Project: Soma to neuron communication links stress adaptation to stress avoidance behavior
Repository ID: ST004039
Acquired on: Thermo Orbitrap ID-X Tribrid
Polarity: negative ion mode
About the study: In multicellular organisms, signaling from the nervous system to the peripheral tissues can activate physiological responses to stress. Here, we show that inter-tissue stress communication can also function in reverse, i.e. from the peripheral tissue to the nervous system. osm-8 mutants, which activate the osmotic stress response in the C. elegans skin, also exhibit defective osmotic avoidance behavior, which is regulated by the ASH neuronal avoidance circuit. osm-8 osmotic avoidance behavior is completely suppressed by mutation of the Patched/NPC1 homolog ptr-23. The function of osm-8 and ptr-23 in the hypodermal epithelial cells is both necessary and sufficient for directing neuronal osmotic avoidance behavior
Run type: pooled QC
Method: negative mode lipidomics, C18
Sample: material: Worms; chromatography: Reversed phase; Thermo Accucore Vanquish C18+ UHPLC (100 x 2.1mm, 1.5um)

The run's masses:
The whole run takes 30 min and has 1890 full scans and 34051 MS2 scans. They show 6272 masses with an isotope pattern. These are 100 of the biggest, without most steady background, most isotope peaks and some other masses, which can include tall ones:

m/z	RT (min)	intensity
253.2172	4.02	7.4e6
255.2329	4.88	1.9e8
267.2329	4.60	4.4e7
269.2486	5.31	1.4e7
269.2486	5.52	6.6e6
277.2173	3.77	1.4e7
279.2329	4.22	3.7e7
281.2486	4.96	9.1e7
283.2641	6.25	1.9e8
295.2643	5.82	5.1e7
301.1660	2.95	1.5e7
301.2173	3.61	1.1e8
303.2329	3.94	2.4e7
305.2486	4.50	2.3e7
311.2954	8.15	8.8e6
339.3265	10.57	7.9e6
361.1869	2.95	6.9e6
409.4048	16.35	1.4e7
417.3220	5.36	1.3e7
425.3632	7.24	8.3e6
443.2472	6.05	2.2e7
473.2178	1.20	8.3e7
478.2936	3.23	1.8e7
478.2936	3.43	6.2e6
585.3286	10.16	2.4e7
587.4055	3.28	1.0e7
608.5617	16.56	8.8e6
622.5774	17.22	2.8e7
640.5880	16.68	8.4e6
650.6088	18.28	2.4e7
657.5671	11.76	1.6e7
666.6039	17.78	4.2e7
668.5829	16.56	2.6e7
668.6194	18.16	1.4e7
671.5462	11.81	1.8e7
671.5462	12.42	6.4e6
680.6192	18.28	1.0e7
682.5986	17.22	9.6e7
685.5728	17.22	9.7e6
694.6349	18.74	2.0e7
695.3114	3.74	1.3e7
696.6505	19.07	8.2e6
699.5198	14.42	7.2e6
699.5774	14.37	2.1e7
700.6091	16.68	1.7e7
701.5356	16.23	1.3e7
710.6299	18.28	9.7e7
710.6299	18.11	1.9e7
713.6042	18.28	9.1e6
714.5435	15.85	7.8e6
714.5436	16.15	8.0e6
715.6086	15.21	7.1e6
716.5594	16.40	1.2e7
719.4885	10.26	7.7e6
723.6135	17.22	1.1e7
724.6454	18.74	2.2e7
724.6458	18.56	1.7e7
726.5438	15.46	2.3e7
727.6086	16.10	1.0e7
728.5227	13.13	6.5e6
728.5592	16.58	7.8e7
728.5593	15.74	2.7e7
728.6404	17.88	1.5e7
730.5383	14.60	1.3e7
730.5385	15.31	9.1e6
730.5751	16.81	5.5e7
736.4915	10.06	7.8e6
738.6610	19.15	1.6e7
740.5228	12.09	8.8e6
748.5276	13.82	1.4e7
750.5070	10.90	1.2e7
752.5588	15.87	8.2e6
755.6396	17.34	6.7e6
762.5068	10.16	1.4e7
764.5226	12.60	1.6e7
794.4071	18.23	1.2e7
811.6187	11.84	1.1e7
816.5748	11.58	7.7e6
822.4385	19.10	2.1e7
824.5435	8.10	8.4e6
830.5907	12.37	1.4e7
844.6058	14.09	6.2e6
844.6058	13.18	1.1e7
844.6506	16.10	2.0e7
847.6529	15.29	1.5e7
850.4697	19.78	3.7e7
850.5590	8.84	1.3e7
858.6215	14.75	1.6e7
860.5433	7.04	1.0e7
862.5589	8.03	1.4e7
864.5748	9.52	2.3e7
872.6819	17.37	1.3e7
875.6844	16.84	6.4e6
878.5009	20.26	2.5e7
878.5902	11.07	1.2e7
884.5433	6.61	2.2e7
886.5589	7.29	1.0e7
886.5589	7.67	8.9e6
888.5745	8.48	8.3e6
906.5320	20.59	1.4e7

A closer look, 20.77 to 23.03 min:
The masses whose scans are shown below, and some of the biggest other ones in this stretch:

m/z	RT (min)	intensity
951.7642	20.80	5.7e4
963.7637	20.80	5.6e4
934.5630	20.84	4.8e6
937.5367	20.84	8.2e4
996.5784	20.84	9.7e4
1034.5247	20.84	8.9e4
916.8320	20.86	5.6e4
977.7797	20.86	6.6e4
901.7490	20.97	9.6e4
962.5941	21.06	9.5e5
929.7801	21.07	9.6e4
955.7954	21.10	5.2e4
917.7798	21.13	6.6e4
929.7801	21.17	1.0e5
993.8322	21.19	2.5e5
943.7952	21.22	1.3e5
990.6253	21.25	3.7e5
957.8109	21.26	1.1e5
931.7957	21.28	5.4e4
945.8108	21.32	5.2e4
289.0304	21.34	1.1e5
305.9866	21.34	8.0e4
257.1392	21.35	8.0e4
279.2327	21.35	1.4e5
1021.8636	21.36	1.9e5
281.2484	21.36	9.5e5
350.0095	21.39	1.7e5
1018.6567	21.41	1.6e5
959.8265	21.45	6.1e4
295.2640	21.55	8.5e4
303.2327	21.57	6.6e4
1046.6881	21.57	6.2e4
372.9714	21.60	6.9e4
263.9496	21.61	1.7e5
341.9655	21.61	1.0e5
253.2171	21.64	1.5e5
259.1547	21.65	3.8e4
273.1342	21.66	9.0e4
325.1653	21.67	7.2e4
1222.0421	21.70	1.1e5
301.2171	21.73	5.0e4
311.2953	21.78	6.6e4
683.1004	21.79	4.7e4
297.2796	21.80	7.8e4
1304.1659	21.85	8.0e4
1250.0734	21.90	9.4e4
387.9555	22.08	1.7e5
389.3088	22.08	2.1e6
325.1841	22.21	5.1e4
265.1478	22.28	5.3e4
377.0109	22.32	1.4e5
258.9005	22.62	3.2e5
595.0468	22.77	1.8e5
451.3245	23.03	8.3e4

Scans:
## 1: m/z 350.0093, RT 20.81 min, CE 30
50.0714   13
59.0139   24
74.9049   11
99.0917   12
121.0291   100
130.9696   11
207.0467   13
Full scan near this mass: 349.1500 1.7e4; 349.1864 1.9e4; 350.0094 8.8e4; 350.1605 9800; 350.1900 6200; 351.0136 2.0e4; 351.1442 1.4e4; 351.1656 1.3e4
Formula: undetermined. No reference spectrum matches.

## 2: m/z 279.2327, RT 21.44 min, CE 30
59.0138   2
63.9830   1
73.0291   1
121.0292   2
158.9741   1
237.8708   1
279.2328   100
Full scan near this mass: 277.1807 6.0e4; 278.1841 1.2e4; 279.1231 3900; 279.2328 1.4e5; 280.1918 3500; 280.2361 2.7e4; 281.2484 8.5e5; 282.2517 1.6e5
Tentatively the lipid FA 18:2 (C18H32O2, [M-H]-).

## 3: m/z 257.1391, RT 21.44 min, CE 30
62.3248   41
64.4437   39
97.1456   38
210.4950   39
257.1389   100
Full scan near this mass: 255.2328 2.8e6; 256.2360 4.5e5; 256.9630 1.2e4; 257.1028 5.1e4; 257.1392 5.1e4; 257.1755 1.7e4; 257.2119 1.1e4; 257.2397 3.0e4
The ion is C13H21O5-. This scan alone may not settle the call. The spectrum may be mixed.

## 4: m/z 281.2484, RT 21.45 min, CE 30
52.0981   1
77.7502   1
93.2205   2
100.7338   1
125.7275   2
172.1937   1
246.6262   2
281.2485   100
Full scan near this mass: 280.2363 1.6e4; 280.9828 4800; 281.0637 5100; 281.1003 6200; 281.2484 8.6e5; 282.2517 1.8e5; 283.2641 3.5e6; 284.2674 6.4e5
Tentative composition C18H33O2-. May be an in-source fragment.

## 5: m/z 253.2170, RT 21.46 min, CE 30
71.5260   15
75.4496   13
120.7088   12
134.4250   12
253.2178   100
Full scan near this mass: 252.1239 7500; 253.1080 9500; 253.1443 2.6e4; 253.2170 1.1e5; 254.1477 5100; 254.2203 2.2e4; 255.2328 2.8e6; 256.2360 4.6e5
The ion is C16H29O2-. This scan alone may not settle the call.

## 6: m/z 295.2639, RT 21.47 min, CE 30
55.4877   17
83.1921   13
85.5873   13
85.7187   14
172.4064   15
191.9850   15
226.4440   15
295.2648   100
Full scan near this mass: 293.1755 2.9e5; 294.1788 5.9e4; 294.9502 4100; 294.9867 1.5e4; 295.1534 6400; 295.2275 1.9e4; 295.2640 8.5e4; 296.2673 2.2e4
Tentative composition C19H35O2-. This scan alone may not settle the call.

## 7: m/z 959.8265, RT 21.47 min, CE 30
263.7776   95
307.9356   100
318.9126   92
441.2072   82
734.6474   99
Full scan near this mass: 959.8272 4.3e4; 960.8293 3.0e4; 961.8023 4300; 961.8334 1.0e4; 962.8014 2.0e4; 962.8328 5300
Tentative composition C60H111O8-. Much of the strong signal is not assigned to this ion.

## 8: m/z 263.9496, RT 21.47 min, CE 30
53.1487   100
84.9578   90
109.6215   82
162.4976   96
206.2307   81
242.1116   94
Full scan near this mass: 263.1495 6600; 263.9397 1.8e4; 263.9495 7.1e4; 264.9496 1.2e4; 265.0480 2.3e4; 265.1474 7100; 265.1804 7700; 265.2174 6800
Reads as inorganic or metal-containing ion. This scan alone may not settle the call. Estimated probability 0.78.

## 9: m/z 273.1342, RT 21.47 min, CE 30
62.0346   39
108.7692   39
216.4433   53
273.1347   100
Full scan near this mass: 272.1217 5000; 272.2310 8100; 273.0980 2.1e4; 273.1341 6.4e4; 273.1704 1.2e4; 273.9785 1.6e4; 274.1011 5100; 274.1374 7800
Tentative composition C13H21O6-. This scan alone may not settle the call. Much of the strong signal is not assigned to this ion.

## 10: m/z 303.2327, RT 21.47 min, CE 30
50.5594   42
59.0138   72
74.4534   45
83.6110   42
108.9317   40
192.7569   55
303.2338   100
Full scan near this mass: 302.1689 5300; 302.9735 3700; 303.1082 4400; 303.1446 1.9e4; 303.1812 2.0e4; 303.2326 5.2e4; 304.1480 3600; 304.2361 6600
The ion is C20H31O2-. This scan alone may not settle the call. Much of the strong signal is not assigned to this ion.

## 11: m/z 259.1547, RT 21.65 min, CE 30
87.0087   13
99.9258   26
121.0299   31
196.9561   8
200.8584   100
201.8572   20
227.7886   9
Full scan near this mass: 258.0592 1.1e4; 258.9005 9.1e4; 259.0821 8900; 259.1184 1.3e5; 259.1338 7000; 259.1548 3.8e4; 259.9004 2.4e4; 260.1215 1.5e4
The ion is C13H23O5-. Much of the strong signal is not assigned to this ion. The spectrum may be mixed.

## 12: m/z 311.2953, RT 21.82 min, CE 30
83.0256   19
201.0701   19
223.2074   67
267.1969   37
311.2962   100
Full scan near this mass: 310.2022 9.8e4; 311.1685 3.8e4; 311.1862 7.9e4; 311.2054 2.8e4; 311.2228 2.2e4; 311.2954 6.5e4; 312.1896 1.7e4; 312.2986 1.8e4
Tentative composition C20H39O2-. The spectrum may be mixed.

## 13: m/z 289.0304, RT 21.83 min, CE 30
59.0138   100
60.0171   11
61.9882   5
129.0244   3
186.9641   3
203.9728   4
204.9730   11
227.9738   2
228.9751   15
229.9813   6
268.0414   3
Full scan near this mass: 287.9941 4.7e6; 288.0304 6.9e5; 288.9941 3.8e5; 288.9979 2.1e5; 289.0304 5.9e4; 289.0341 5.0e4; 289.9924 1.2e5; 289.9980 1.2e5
Tentative formulas, best first: C9H9N2O9- 0.38. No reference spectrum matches. The spectrum may be mixed.

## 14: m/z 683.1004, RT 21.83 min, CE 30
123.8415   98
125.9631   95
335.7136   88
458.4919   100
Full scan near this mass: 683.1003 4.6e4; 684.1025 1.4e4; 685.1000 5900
Reads as inorganic or metal-containing ion. Estimated probability 0.65.

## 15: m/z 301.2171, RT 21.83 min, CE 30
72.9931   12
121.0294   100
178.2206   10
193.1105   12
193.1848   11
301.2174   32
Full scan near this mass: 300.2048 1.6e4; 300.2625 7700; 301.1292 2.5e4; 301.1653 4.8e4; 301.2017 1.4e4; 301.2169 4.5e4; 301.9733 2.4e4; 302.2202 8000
Tentative composition C20H29O2-. Estimated probability 0.87. The spectrum may be mixed.
Annotated peaks: 121.0294 C7H5O2- (C13H24 lost) | 301.2174 C20H29O2- (precursor)

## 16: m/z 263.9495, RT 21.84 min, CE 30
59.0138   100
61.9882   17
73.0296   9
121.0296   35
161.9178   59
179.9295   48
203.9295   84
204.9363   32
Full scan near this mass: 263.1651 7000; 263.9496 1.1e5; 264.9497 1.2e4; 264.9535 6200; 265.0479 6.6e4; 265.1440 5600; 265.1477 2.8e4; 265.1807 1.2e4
Reads as inorganic or metal-containing ion. This scan alone may not settle the call. Estimated probability 0.78.

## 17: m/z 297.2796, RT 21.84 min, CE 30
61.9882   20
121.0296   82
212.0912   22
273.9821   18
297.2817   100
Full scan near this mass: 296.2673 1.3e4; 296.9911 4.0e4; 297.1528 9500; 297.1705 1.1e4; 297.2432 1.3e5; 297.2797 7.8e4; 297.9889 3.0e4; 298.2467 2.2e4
Tentative composition C19H37O2-. The spectrum may be mixed.

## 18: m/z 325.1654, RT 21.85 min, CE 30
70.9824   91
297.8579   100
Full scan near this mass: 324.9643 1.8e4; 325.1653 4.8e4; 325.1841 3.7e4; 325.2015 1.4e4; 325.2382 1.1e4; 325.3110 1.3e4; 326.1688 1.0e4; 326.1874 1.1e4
Tentative composition C17H25O6-. This scan alone may not settle the call. The spectrum may be mixed.

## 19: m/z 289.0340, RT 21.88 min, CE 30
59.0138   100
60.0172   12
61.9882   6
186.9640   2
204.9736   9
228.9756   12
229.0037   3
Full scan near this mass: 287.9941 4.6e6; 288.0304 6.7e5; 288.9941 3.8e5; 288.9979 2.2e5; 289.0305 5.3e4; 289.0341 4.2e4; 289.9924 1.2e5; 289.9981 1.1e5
Formula: undetermined. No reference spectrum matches. The spectrum may be mixed.

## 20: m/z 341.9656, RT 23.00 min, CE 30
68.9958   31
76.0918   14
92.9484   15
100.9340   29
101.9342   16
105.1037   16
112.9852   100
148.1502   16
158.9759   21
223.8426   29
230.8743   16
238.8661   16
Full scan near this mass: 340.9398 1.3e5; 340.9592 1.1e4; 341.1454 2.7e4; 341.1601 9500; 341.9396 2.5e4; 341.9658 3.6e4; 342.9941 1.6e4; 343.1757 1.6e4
Reads as inorganic or metal-containing ion. Estimated probability 0.80. The spectrum may be mixed.

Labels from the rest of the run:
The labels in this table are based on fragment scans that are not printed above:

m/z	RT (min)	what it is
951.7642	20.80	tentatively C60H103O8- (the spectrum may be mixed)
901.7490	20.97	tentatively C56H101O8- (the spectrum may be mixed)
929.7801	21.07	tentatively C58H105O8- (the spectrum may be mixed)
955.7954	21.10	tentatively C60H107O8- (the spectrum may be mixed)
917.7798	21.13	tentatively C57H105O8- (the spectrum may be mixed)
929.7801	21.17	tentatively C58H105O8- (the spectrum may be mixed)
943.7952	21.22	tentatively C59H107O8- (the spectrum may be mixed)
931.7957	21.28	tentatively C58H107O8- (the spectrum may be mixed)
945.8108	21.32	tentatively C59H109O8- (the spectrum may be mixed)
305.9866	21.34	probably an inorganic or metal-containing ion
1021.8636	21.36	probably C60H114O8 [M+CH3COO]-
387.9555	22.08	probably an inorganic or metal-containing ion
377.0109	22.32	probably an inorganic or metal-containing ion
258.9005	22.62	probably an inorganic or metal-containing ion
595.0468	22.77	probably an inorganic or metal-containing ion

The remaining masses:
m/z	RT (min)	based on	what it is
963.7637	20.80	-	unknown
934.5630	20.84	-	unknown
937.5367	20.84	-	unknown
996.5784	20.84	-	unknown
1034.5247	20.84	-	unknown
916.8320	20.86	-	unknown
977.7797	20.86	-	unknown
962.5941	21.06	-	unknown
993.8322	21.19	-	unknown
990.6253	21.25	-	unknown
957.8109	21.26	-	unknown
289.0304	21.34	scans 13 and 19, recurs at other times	unknown (perhaps background, or a peak's tail)
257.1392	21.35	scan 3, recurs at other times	probably C13H21O5- (the spectrum may be mixed) (perhaps background, or a peak's tail)
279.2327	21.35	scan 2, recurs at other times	tentatively FA 18:2, C18H32O2 [M-H]- (perhaps background, or a peak's tail)
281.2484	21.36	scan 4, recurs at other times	tentatively C18H33O2- (perhaps background, or a peak's tail)
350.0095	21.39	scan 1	unknown
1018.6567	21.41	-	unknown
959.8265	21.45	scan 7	tentatively C60H111O8- (the spectrum may be mixed)
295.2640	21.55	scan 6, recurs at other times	tentatively C19H35O2- (perhaps background, or a peak's tail)
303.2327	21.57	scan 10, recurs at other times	probably C20H31O2- (the spectrum may be mixed) (perhaps background, or a peak's tail)
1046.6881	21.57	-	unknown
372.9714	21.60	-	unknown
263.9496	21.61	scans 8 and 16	probably an inorganic or metal-containing ion
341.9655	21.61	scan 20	probably an inorganic or metal-containing ion
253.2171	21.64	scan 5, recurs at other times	probably C16H29O2- (perhaps background, or a peak's tail)
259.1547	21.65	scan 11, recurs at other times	probably C13H23O5- (the spectrum may be mixed) (perhaps background, or a peak's tail)
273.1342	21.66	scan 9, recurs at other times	tentatively C13H21O6- (the spectrum may be mixed) (perhaps background, or a peak's tail)
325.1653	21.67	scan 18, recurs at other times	tentatively C17H25O6- (the spectrum may be mixed) (perhaps background, or a peak's tail)
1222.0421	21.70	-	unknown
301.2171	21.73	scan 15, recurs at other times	tentatively C20H29O2- (the spectrum may be mixed) (perhaps background, or a peak's tail)
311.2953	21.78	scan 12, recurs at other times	tentatively C20H39O2- (the spectrum may be mixed) (perhaps background, or a peak's tail)
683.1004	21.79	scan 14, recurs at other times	probably an inorganic or metal-containing ion (perhaps background, or a peak's tail)
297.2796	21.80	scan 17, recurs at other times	tentatively C19H37O2- (the spectrum may be mixed) (perhaps background, or a peak's tail)
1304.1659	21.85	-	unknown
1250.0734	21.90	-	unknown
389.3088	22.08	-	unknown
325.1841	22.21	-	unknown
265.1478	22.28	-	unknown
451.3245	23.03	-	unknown